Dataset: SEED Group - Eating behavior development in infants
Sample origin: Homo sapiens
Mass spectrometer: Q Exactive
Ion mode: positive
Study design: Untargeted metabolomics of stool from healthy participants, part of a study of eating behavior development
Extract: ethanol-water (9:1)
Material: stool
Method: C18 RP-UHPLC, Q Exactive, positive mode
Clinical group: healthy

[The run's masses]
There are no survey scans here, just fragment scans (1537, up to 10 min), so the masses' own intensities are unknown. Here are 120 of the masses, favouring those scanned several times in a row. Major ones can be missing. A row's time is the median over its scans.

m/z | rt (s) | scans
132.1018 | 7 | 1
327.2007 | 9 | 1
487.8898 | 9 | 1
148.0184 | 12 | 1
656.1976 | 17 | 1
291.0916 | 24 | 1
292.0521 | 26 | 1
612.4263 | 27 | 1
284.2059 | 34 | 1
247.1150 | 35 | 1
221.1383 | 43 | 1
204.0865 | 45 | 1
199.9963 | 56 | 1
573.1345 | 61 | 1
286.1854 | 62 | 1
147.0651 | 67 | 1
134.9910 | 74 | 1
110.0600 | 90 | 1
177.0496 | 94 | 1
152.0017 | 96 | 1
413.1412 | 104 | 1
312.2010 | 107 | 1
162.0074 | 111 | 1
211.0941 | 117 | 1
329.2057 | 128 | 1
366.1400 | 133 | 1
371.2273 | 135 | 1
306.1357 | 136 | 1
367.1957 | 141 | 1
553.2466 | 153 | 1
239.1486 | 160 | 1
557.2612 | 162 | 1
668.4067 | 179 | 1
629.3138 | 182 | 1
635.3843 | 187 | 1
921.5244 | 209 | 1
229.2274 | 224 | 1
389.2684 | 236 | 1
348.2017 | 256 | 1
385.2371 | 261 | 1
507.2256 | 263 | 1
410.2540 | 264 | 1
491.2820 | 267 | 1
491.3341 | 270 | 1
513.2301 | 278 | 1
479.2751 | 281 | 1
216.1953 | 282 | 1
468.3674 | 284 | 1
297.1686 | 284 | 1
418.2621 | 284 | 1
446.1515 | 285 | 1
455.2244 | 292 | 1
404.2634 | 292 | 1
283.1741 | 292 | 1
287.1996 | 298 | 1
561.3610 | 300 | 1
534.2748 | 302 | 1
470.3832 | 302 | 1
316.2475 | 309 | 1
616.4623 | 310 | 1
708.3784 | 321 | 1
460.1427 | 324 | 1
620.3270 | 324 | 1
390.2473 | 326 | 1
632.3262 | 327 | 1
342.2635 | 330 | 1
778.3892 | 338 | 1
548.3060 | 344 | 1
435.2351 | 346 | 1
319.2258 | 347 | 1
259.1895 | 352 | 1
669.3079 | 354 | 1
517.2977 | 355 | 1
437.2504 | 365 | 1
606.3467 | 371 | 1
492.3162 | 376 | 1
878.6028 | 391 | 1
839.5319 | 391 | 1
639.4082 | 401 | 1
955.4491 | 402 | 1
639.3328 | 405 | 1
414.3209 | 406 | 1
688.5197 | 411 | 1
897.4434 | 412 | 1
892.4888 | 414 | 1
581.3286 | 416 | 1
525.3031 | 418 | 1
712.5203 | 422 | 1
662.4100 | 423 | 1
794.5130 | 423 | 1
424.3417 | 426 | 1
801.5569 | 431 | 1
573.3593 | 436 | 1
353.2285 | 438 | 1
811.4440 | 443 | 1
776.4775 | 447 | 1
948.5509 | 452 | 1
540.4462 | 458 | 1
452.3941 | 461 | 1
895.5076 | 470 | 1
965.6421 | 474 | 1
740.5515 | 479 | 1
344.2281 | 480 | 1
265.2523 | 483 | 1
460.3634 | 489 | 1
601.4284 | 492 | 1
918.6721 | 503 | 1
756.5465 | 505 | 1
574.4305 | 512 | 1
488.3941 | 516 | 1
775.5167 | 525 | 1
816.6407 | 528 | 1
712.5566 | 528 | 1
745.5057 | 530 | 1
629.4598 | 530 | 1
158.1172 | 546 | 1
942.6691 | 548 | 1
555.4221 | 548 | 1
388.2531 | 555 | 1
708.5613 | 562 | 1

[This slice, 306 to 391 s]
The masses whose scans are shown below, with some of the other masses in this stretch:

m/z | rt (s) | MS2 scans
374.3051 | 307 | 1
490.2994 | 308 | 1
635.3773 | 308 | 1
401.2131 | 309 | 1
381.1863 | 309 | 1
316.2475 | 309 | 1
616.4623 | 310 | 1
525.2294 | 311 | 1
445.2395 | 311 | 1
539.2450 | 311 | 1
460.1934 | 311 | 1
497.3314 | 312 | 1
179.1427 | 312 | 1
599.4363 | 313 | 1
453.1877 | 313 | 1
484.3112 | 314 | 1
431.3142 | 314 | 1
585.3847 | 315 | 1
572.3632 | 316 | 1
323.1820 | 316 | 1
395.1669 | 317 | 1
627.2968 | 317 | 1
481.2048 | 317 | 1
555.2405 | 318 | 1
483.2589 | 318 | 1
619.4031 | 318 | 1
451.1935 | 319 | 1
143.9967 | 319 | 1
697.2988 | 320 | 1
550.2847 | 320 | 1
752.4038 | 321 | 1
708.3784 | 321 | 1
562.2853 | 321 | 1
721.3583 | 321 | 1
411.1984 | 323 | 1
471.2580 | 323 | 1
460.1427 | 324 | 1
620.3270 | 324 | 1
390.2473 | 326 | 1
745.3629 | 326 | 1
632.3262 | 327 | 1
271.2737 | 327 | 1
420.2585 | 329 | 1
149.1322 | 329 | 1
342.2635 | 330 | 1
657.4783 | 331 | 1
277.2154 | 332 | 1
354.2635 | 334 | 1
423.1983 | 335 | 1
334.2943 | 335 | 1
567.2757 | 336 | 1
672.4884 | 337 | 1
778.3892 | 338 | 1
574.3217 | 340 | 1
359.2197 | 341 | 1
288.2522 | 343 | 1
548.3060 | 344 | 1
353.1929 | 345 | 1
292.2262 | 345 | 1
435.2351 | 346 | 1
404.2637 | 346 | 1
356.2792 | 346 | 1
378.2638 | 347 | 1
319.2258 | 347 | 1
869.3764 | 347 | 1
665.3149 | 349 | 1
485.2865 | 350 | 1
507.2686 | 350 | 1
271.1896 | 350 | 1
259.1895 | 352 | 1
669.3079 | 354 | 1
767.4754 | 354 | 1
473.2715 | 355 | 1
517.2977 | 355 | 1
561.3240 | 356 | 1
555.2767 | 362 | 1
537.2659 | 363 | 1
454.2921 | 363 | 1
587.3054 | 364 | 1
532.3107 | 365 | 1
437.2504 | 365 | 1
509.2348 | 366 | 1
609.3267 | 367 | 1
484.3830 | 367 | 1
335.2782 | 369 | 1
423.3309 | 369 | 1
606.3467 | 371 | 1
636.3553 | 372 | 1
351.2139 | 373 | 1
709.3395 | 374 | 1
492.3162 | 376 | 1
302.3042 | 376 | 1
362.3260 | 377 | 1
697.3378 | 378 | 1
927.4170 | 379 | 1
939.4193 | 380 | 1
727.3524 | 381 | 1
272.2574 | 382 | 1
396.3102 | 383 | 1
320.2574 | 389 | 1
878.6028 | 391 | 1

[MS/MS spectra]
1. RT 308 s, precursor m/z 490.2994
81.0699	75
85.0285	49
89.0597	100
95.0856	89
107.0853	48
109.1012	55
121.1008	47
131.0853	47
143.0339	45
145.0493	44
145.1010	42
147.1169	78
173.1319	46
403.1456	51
Best ion formula, uncertain: C24H44NO9+.
Peak assignments:
  173.1319 C13H17+
  147.1169 C11H15+
  145.1010 C11H13+
  145.0493 C6H9O4+
  143.0339 C6H7O4+
  131.0853 C10H11+
  109.1012 C8H13+
  107.0853 C8H11+
  95.0856 C7H11+
  89.0597 C4H9O2+
  85.0285 C4H5O2+
  81.0699 C6H9+

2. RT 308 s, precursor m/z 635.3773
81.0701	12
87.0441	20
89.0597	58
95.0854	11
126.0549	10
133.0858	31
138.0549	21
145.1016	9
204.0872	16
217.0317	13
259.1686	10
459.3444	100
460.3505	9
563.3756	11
C33H56NaO10+; most likely C33H56O10 as [M+Na]+. No structure assigned. Class: Steroids and steroid derivatives.
Peak assignments:
  459.3444 C27H48NaO4+ (loss of C6H8O6)
  259.1686 C17H23O2+
  217.0317 C6H10NaO7+
  145.1016 C11H13+
  95.0854 C7H11+
  89.0597 C4H9O2+
  87.0441 C4H7O2+
  81.0701 C6H9+

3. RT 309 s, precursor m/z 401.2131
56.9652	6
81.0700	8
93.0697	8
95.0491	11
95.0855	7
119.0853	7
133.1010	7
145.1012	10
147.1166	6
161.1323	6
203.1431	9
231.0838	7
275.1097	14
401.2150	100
C18H34NaO8+; most likely C18H34O8 as [M+Na]+. No structure assigned.
Structure candidates for C18H34O8 [M+Na]+, most likely first:
  35% CCCCCCCC(=O)OCCOCCOCCOCCOCC(=O)O
  5% CCCCC(CC)C(=O)OCCOCCOCCOCCOCC(=O)O
  60% other
Peak assignments:
  401.2150 precursor
  275.1097 C10H20NaO7+ (loss of C8H14O)
  231.0838 C8H16NaO6+ (loss of C10H18O2)
  203.1431 C14H19O+
  161.1323 C12H17+
  147.1166 C11H15+
  145.1012 C11H13+
  119.0853 C9H11+
  95.0855 C7H11+
  95.0491 C6H7O+
  93.0697 C7H9+
  81.0700 C6H9+

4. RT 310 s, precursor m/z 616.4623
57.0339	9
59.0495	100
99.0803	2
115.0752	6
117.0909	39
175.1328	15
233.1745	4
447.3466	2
[M+NH4]+ of C30H62O11, probably PPG (10), CC(O)COC(C)COC(C)COC(C)COC(C)COC(C)COC(C)COC(C)COC(C)COC(C)CO.
Structure candidates for C30H62O11 [M+NH4]+, most likely first:
  81% PPG (10), CC(O)COC(C)COC(C)COC(C)COC(C)COC(C)COC(C)COC(C)COC(C)COC(C)CO
  6% CC(O)COC(C)COC(C)COC(C)COC(C)COCC(C)OCC(C)OCC(C)OCC(C)OCC(C)O
  13% other
Peak assignments:
  233.1745 C12H25O4+
  175.1328 C9H19O3+
  117.0909 C6H13O2+
  115.0752 C6H11O2+
  59.0495 C3H7O+
  57.0339 C3H5O+

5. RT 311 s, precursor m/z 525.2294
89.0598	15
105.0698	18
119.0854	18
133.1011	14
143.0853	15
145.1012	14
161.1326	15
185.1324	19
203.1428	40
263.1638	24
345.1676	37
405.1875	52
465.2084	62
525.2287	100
C24H38NaO11+; most likely C24H38O11 as [M+Na]+. No structure assigned.
Peak assignments:
  525.2287 precursor
  465.2084 C22H34NaO9+ (loss of C2H4O2)
  405.1875 C20H30NaO7+ (loss of C4H8O4)
  345.1676 C18H26NaO5+ (loss of C6H12O6)
  263.1638 C16H23O3+
  203.1428 C14H19O+
  185.1324 C14H17+
  161.1326 C12H17+
  145.1012 C11H13+
  143.0853 C11H11+
  119.0854 C9H11+
  105.0698 C8H9+
  89.0598 C4H9O2+

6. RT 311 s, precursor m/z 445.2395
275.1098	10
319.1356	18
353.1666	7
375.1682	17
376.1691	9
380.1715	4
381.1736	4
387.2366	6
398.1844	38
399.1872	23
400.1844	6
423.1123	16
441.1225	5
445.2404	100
C20H38NaO9+; most likely C20H38O9 as [M+Na]+. No structure assigned.

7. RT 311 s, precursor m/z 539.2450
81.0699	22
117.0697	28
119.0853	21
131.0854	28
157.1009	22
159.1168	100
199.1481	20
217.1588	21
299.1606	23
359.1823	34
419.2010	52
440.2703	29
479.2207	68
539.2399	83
Precursor loses C6H12O6 to 359.1823. By mass alone: 159.1168 C12H15+, 157.1009 C12H13+, 131.0854 C10H11+, 119.0853 C9H11+, 117.0697 C9H9+, 81.0699 C6H9+.

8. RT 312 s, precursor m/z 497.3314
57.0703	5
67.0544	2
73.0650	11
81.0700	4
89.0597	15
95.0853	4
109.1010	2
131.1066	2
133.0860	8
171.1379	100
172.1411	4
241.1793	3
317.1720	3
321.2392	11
C24H49O10+; most likely C24H48O10 as [M+H]+. No structure assigned.
Structure candidates for C24H48O10 [M+H]+, most likely first:
  34% CCCCCCCC(=O)OCCOCCOCCOCCOCCOCCOCCOCCO
  5% CCCCC(CC)C(=O)OCCOCCOCCOCCOCCOCCOCCOCCO
  61% other
Peak assignments:
  171.1379 C10H19O2+
  89.0597 C4H9O2+
  81.0700 C6H9+
  73.0650 C4H9O+
  57.0703 C4H9+

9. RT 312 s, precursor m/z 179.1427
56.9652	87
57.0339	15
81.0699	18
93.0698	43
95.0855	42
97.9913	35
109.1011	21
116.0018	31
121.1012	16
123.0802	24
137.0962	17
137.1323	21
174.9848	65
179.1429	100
Composition C12H19O+; not identified further.
Peak assignments:
  179.1429 precursor
  137.1323 C10H17+ (loss of C2H2O)
  137.0962 C9H13O+ (loss of C3H6)
  123.0802 C8H11O+ (loss of C4H8)
  109.1011 C8H13+ (loss of C4H6O)
  95.0855 C7H11+ (loss of C5H8O)
  93.0698 C7H9+ (loss of C5H10O)
  81.0699 C6H9+ (loss of C6H10O)
  57.0339 C3H5O+ (loss of C9H14)

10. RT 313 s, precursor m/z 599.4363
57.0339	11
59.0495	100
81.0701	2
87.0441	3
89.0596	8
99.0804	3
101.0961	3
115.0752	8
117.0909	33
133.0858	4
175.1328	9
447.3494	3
Elutes with scan 4, and the two masses fit one molecule, C30H62O11, as [M+NH4]+ there and [M+H]+ here. [M+H]+ of PPG (10) (C30H62O11); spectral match. CC(O)COC(C)COC(C)COC(C)COC(C)COC(C)COC(C)COC(C)COC(C)COC(C)CO.
Peak assignments:
  175.1328 C9H19O3+
  117.0909 C6H13O2+
  115.0752 C6H11O2+
  101.0961 C6H13O+
  99.0804 C6H11O+
  59.0495 C3H7O+
  57.0339 C3H5O+

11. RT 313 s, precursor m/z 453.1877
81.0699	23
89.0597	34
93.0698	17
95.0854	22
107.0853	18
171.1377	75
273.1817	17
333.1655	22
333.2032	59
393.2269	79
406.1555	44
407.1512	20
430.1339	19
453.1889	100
C24H30NaO7+; most likely C24H30O7 as [M+Na]+. No structure assigned. This ion alone may not settle the call.
Peak assignments:
  453.1889 precursor
  333.1655 C17H26NaO5+ (loss of C7H4O2)
  273.1817 C16H26NaO2+ (loss of C8H4O5)
  171.1377 C10H19O2+
  107.0853 C8H11+
  95.0854 C7H11+
  93.0698 C7H9+
  81.0699 C6H9+

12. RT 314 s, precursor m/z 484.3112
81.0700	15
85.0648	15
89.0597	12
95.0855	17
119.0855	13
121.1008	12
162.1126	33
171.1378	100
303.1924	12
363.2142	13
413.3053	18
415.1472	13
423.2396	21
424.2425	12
Composition C22H46NO10+; not identified further. This ion alone may not settle the call.
Peak assignments:
  171.1378 C10H19O2+
  162.1126 C7H16NO3+
  119.0855 C9H11+
  95.0855 C7H11+
  89.0597 C4H9O2+
  85.0648 C5H9O+
  81.0700 C6H9+

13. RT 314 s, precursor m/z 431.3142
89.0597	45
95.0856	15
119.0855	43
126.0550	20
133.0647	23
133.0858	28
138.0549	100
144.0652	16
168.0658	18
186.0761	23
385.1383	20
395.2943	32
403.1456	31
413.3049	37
Best ion formula, uncertain: C27H43O4+.
Peak assignments:
  413.3049 C27H41O3+ (loss of H2O)
  395.2943 C27H39O2+ (loss of 2 H2O)
  133.0647 C9H9O+
  119.0855 C9H11+
  95.0856 C7H11+

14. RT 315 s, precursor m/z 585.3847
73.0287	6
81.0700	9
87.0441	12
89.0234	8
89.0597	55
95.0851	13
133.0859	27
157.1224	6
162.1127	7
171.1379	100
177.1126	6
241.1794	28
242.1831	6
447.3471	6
C28H57O12+; most likely C28H56O12 as [M+H]+. No structure assigned. This scan alone may not settle the call.
Structure candidates for C28H56O12 [M+H]+, most likely first:
  49% CCCCCCCC(=O)OCCOCCOCCOCCOCCOCCOCCOCCOCCOCCO
  10% CCCCC(CC)C(=O)OCCOCCOCCOCCOCCOCCOCCOCCOCCOCCO
  41% other
Peak assignments:
  241.1794 C14H25O3+
  177.1126 C8H17O4+
  171.1379 C10H19O2+
  157.1224 C9H17O2+
  95.0851 C7H11+
  89.0597 C4H9O2+
  89.0234 C3H5O3+
  87.0441 C4H7O2+
  81.0700 C6H9+
  73.0287 C3H5O2+

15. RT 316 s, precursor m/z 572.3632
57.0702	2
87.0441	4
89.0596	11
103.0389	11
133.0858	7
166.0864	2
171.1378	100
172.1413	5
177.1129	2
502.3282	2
C26H54NO12+; most likely C26H50O12 as [M+NH4]+. No structure assigned. Class: Carboxylic acids and derivatives.
Structure candidates for C26H50O12 [M+NH4]+, most likely first:
  46% CCCCCCCC(=O)OCCOCCOCCOCCOCCOCCOCCOCCOCC(=O)O
  10% CCCCC(CC)C(=O)OCCOCCOCCOCCOCCOCCOCCOCCOCC(=O)O
  44% other
Peak assignments:
  171.1378 C10H19O2+
  103.0389 C4H7O3+
  89.0596 C4H9O2+

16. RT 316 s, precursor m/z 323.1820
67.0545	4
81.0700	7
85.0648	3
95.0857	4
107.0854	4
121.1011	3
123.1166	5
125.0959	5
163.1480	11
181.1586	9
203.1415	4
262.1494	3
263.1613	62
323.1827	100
C16H28NaO5+; most likely C16H28O5 as [M+Na]+. No structure assigned.
Peak assignments:
  323.1827 precursor
  263.1613 C14H24NaO3+ (loss of C2H4O2)
  203.1415 C12H20NaO+ (loss of C4H8O4)
  181.1586 C12H21O+ (loss of C4H7NaO4)
  163.1480 C12H19+ (loss of C4H9NaO5)
  125.0959 C8H13O+ (loss of C8H15NaO4)
  123.1166 C9H15+
  107.0854 C8H11+
  95.0857 C7H11+
  85.0648 C5H9O+
  81.0700 C6H9+
  67.0545 C5H7+

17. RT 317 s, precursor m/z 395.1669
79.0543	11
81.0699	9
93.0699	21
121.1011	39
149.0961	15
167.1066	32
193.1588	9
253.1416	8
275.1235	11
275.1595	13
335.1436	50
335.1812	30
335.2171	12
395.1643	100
Ranked ion formulas (unconfirmed): C15H27N2O10+, score 0.10. By mass alone: 149.0961 C10H13O+, 93.0699 C7H9+, 81.0699 C6H9+, 79.0543 C6H7+.

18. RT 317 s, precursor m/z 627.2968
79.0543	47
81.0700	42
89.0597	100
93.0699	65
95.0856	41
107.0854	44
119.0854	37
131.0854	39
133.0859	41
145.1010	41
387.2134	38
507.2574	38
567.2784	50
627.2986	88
C29H48NaO13+; most likely C29H48O13 as [M+Na]+. No structure assigned. This ion alone may not settle the call.
Peak assignments:
  627.2986 precursor
  567.2784 C27H44NaO11+ (loss of C2H4O2)
  387.2134 C21H32NaO5+
  145.1010 C11H13+
  131.0854 C10H11+
  119.0854 C9H11+
  107.0854 C8H11+
  95.0856 C7H11+
  93.0699 C7H9+
  89.0597 C4H9O2+
  81.0700 C6H9+
  79.0543 C6H7+

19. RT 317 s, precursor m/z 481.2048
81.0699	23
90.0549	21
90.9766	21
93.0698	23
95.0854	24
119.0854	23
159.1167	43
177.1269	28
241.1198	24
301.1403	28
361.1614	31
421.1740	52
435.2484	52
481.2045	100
C22H34NaO10+; most likely C22H34O10 as [M+Na]+. No structure assigned. This scan alone may not settle the call.
Peak assignments:
  481.2045 precursor
  361.1614 C18H26NaO6+ (loss of C4H8O4)
  301.1403 C16H22NaO4+ (loss of C6H12O6)
  241.1198 C14H18NaO2+
  177.1269 C12H17O+
  159.1167 C12H15+
  119.0854 C9H11+
  95.0854 C7H11+
  93.0698 C7H9+
  81.0699 C6H9+

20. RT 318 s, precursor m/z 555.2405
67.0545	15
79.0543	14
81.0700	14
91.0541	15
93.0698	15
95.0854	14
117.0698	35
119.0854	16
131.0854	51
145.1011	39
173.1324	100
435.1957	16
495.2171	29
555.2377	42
Best ion formula, uncertain: C25H40NaO12+. This ion alone may not settle the call.
Peak assignments:
  555.2377 precursor
  173.1324 C13H17+
  145.1011 C11H13+
  131.0854 C10H11+
  119.0854 C9H11+
  117.0698 C9H9+
  95.0854 C7H11+
  93.0698 C7H9+
  91.0541 C7H7+
  81.0700 C6H9+
  79.0543 C6H7+
  67.0545 C5H7+

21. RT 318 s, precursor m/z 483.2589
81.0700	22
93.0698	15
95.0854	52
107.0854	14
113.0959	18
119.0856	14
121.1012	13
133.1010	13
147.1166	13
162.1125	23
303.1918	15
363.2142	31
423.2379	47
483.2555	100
Best ion formula, uncertain: C23H40NaO9+.
Peak assignments:
  483.2555 precursor
  423.2379 C23H35O7+
  363.2142 C19H32NaO5+ (loss of C4H8O4)
  303.1918 C17H28NaO3+ (loss of C6H12O6)
  147.1166 C11H15+
  119.0856 C9H11+
  113.0959 C7H13O+
  107.0854 C8H11+
  95.0854 C7H11+
  93.0698 C7H9+
  81.0700 C6H9+

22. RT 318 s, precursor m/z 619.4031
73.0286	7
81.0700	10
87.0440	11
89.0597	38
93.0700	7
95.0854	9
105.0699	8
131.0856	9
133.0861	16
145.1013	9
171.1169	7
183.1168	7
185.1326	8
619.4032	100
Best ion formula, uncertain: C30H60NaO11+. This ion alone may not settle the call.
Peak assignments:
  619.4032 precursor
  185.1326 C14H17+
  183.1168 C14H15+
  171.1169 C13H15+
  145.1013 C11H13+
  131.0856 C10H11+
  105.0699 C8H9+
  95.0854 C7H11+
  93.0700 C7H9+
  89.0597 C4H9O2+
  87.0440 C4H7O2+
  81.0700 C6H9+
  73.0286 C3H5O2+

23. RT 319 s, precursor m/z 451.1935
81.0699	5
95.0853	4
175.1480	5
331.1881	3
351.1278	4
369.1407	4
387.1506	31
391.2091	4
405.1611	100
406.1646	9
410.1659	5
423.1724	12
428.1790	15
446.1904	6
Best ion formula, uncertain: C21H32NaO9+. This ion alone may not settle the call. Some main peaks are unassigned, so the spectrum may be mixed.

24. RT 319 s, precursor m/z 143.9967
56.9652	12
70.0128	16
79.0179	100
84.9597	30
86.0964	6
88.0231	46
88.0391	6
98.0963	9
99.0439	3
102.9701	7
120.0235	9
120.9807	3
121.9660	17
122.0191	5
By mass alone: 79.0179 C5H3O+.

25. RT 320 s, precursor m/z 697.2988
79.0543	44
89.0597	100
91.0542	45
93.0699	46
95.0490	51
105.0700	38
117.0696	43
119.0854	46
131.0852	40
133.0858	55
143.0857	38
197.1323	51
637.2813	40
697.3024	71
Ranked ion formulas (unconfirmed): C41H45O10+, score 0.49. By mass alone: 143.0857 C11H11+, 131.0852 C10H11+, 119.0854 C9H11+, 117.0696 C9H9+, 105.0700 C8H9+, 95.0490 C6H7O+, 93.0699 C7H9+, 91.0542 C7H7+, 89.0597 C4H9O2+, 79.0543 C6H7+.

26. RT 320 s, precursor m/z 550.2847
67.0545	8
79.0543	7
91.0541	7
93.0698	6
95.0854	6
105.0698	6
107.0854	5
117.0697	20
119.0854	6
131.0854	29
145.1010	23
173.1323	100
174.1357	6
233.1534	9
C25H44NO12+; most likely C25H40O12 as [M+NH4]+. No structure assigned.
Peak assignments:
  233.1534 C15H21O2+
  173.1323 C13H17+
  145.1010 C11H13+
  131.0854 C10H11+
  119.0854 C9H11+
  117.0697 C9H9+
  107.0854 C8H11+
  105.0698 C8H9+
  95.0854 C7H11+
  93.0698 C7H9+
  91.0541 C7H7+
  79.0543 C6H7+
  67.0545 C5H7+

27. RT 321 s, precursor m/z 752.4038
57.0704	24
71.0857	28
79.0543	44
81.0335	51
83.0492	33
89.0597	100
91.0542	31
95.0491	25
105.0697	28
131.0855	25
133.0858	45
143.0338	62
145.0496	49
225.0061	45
By mass alone: 131.0855 C10H11+, 105.0697 C8H9+, 95.0491 C6H7O+, 91.0542 C7H7+, 89.0597 C4H9O2+, 83.0492 C5H7O+, 81.0335 C5H5O+, 79.0543 C6H7+, 71.0857 C5H11+, 57.0704 C4H9+.

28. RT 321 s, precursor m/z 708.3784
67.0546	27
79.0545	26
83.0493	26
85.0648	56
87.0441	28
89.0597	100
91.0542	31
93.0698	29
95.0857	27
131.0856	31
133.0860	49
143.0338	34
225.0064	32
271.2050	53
Ranked ion formulas (unconfirmed): C33H58NO15+, score 0.74. Top candidate: [M+NH4]+ of C33H54O15. Under C33H58NO15+: peaks explained: 271.2050 C19H27O+, 143.0338 C6H7O4+, 131.0856 C10H11+, 95.0857 C7H11+, 93.0698 C7H9+, 91.0542 C7H7+, 89.0597 C4H9O2+, 87.0441 C4H7O2+, 85.0648 C5H9O+, 83.0493 C5H7O+, 79.0545 C6H7+, 67.0546 C5H7+.

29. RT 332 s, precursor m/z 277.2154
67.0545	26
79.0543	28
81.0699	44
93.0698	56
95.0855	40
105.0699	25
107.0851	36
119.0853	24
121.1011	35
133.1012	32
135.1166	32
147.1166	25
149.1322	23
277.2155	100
FA 18:4, C18H28O2, [M+H]+ (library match).
Peak assignments:
  277.2155 precursor
  149.1322 C11H17+ (loss of C7H12O2)
  147.1166 C11H15+ (loss of C7H14O2)
  135.1166 C10H15+ (loss of C8H14O2)
  119.0853 C9H11+ (loss of C9H18O2)
  107.0851 C8H11+ (loss of C10H18O2)
  105.0699 C8H9+ (loss of C10H20O2)
  95.0855 C7H11+ (loss of C11H18O2)
  93.0698 C7H9+ (loss of C11H20O2)
  81.0699 C6H9+ (loss of C12H20O2)
  79.0543 C6H7+ (loss of C12H22O2)
  67.0545 C5H7+

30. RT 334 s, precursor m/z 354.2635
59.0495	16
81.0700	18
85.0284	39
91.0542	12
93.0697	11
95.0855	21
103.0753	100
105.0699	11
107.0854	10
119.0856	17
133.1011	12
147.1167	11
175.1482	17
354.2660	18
Composition C20H36NO4+; not identified further.
Peak assignments:
  354.2660 precursor
  175.1482 C13H19+ (loss of C7H17NO4)
  147.1167 C11H15+
  119.0856 C9H11+
  107.0854 C8H11+
  105.0699 C8H9+
  103.0753 C5H11O2+
  95.0855 C7H11+
  93.0697 C7H9+
  91.0542 C7H7+
  85.0284 C4H5O2+
  81.0700 C6H9+
  59.0495 C3H7O+

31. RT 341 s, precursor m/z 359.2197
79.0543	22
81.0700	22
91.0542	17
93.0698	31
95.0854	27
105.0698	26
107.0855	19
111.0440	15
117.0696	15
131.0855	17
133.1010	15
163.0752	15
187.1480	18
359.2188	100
Formula C22H30O4, ion [M+H]+. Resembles Canrenoic acid (C12(C)CCC(=O)C=C1C=CC1C2CCC2(C)C1CCC2(O)CCC(=O)O) but not peak for peak; possibly an isomer.
Peak assignments:
  359.2188 precursor
  131.0855 C10H11+
  117.0696 C9H9+
  111.0440 C6H7O2+
  107.0855 C8H11+
  105.0698 C8H9+
  95.0854 C7H11+
  93.0698 C7H9+
  91.0542 C7H7+
  81.0700 C6H9+
  79.0543 C6H7+

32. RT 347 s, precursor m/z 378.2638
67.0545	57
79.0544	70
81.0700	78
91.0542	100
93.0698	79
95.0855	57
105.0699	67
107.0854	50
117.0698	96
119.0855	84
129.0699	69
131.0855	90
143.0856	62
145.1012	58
Composition C22H36NO4+; not identified further.
Peak assignments:
  145.1012 C11H13+
  143.0856 C11H11+
  131.0855 C10H11+
  129.0699 C10H9+
  119.0855 C9H11+
  117.0698 C9H9+
  107.0854 C8H11+
  105.0699 C8H9+
  95.0855 C7H11+
  93.0698 C7H9+
  91.0542 C7H7+
  81.0700 C6H9+
  79.0544 C6H7+
  67.0545 C5H7+

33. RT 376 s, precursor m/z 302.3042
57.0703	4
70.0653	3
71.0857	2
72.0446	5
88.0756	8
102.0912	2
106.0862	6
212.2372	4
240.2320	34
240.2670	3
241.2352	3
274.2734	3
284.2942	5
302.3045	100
Composition C18H40NO2+; not identified further.
Peak assignments:
  302.3045 precursor
  284.2942 C18H38NO+ (loss of H2O)
  274.2734 C16H36NO2+ (loss of C2H4)
  240.2320 C15H30NO+
  212.2372 C14H30N+ (loss of C4H10O2)
  106.0862 C4H12NO2+ (loss of C14H28)
  102.0912 C5H12NO+
  88.0756 C4H10NO+
  72.0446 C3H6NO+
  71.0857 C5H11+
  70.0653 C4H8N+
  57.0703 C4H9+

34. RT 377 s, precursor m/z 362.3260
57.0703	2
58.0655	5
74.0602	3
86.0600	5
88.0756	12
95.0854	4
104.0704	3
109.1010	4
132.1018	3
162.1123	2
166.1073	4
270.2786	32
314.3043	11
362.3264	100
Composition C20H44NO4+; not identified further.
Peak assignments:
  362.3264 precursor
  314.3043 C19H40NO2+ (loss of CH4O2)
  270.2786 C17H36NO+ (loss of C3H8O3)
  166.1073 C6H16NO4+ (loss of C14H28)
  162.1123 C7H16NO3+
  132.1018 C6H14NO2+
  109.1010 C8H13+
  104.0704 C4H10NO2+
  95.0854 C7H11+
  88.0756 C4H10NO+
  86.0600 C4H8NO+
  74.0602 C3H8NO+
  58.0655 C3H8N+
  57.0703 C4H9+

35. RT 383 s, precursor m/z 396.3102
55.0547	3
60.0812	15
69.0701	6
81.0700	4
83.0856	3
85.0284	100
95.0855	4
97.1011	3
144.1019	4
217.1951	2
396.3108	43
Composition C23H42NO4+; not identified further.
Peak assignments:
  396.3108 precursor
  95.0855 C7H11+
  85.0284 C4H5O2+
  69.0701 C5H9+
  60.0812 C3H10N+

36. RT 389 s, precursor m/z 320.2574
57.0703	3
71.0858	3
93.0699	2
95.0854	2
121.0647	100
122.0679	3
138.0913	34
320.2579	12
C20H33NO2, [M+H]+, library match (level 2). SMILES CCCCCCCCCCCC(=O)NCCc1ccc(O)cc1 The spectrum does not place double bonds or branches.
Peak assignments:
  320.2579 precursor
  138.0913 C8H12NO+ (loss of C12H22O)
  121.0647 C8H9O+ (loss of C12H25NO)
  95.0854 C7H11+
  93.0699 C7H9+
  71.0858 C5H11+
  57.0703 C4H9+

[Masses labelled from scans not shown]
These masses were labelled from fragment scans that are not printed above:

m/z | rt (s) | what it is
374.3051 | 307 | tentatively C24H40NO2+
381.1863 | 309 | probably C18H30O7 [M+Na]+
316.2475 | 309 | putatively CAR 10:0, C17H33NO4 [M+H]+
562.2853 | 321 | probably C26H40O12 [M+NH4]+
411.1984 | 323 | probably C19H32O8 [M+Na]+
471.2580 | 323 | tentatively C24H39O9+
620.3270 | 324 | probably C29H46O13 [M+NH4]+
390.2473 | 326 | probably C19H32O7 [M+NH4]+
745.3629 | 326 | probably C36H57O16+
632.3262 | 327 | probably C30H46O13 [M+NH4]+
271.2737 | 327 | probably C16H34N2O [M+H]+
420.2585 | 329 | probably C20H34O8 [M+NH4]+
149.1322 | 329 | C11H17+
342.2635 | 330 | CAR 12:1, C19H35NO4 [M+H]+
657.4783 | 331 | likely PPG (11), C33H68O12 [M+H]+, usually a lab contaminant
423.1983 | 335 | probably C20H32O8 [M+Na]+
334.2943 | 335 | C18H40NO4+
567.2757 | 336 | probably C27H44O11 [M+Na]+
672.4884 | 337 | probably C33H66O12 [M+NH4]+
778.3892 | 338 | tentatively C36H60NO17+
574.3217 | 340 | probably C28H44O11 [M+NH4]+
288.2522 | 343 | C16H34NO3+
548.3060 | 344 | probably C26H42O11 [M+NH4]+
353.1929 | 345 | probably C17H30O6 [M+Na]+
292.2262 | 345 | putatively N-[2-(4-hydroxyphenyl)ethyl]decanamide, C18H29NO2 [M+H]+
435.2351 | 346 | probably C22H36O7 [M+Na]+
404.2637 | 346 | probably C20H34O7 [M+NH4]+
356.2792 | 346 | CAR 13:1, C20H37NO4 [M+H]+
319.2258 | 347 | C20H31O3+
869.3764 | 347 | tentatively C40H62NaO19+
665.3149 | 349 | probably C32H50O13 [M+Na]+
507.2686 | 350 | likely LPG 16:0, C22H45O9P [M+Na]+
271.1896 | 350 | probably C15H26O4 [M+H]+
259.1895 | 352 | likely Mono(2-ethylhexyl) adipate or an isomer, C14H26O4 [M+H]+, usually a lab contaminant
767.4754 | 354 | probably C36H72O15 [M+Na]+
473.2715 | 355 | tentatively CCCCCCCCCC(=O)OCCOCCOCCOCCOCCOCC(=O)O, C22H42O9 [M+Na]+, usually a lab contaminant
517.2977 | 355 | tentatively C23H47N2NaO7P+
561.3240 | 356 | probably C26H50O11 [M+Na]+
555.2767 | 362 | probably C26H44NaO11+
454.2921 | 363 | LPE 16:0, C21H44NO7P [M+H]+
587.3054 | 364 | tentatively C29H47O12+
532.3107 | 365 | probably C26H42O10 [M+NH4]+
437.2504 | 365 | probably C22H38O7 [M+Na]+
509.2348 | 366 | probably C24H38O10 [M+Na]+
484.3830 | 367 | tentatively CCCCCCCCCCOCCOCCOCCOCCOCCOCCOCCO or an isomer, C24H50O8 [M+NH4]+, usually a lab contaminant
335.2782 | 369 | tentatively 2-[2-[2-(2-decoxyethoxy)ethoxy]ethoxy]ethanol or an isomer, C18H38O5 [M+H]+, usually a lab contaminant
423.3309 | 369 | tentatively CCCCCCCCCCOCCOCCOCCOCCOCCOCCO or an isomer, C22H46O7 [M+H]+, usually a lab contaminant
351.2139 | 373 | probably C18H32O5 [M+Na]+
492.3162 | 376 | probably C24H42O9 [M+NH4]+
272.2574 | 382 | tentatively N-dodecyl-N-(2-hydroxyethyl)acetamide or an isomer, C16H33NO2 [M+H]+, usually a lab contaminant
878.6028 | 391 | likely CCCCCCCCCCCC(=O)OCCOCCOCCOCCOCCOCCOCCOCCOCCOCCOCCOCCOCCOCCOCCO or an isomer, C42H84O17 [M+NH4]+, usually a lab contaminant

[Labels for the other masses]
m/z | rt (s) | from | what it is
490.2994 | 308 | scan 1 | tentatively C24H44NO9+
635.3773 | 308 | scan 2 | probably C33H56O10 [M+Na]+
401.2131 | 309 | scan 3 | probably C18H34O8 [M+Na]+
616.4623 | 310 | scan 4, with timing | probably [M+NH4]+ of the molecule that gives 599.4363 (putatively PPG (10)), usually a lab contaminant
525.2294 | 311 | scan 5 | probably C24H38O11 [M+Na]+
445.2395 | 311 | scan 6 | probably C20H38O9 [M+Na]+
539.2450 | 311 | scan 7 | unlabelled
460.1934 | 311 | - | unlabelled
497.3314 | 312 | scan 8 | probably C24H48O10 [M+H]+
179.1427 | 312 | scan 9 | C12H19O+
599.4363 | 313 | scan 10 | putatively PPG (10), C30H62O11 [M+H]+, usually a lab contaminant
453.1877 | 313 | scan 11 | probably C24H30O7 [M+Na]+
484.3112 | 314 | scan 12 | probably C22H46NO10+
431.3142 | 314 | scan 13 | tentatively C27H43O4+
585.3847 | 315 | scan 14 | probably C28H56O12 [M+H]+
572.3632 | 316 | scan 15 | probably C26H50O12 [M+NH4]+
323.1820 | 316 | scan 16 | probably C16H28O5 [M+Na]+
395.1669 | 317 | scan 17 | unlabelled
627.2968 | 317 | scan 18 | probably C29H48O13 [M+Na]+
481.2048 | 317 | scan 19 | probably C22H34O10 [M+Na]+
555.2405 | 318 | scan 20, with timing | probably [M+Na]+ of the molecule that gives 550.2847 (C25H40O12)
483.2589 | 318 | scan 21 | tentatively C23H40NaO9+
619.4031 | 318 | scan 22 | tentatively C30H60NaO11+
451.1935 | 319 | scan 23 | tentatively C21H32NaO9+ (the spectrum may be mixed)
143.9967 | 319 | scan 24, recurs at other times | unlabelled (perhaps background, or a peak's tail)
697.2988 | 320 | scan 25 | unlabelled
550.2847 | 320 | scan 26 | probably C25H40O12 [M+NH4]+
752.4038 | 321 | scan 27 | unlabelled
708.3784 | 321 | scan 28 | unlabelled
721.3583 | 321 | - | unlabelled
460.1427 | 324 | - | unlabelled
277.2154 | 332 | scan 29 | putatively FA 18:4, C18H28O2 [M+H]+
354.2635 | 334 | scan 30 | C20H36NO4+
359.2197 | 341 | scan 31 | tentatively Canrenoic acid or an isomer, C22H30O4 [M+H]+
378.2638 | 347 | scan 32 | C22H36NO4+
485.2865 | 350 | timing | probably [M+H]+ of the molecule that gives 507.2686 (likely LPG 16:0)
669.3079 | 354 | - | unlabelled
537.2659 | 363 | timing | probably [M+Na]+ of the molecule that gives 532.3107 (C26H42O10)
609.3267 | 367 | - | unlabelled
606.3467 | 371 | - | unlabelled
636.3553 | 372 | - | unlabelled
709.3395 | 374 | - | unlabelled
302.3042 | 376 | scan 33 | C18H40NO2+
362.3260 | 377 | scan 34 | C20H44NO4+
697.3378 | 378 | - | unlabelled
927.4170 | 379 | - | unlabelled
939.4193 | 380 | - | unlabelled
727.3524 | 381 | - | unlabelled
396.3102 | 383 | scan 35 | C23H42NO4+
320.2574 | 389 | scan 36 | putatively CCCCCCCCCCCC(=O)NCCc1ccc(O)cc1 or an isomer, C20H33NO2 [M+H]+

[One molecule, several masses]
- At 313 s, 2 masses probably come from one molecule, putatively PPG (10) (C30H62O11), usually a lab contaminant: 599.4363 [M+H]+ and 616.4623 [M+NH4]+.
- At 320 s, 2 masses probably come from one molecule, C25H40O12: 550.2847 [M+NH4]+ and 555.2405 [M+Na]+.
- At 350 s, 2 masses probably come from one molecule, likely LPG 16:0 (C22H45O9P): 507.2686 [M+Na]+ and 485.2865 [M+H]+.
- At 365 s, 2 masses probably come from one molecule, C26H42O10: 532.3107 [M+NH4]+ and 537.2659 [M+Na]+.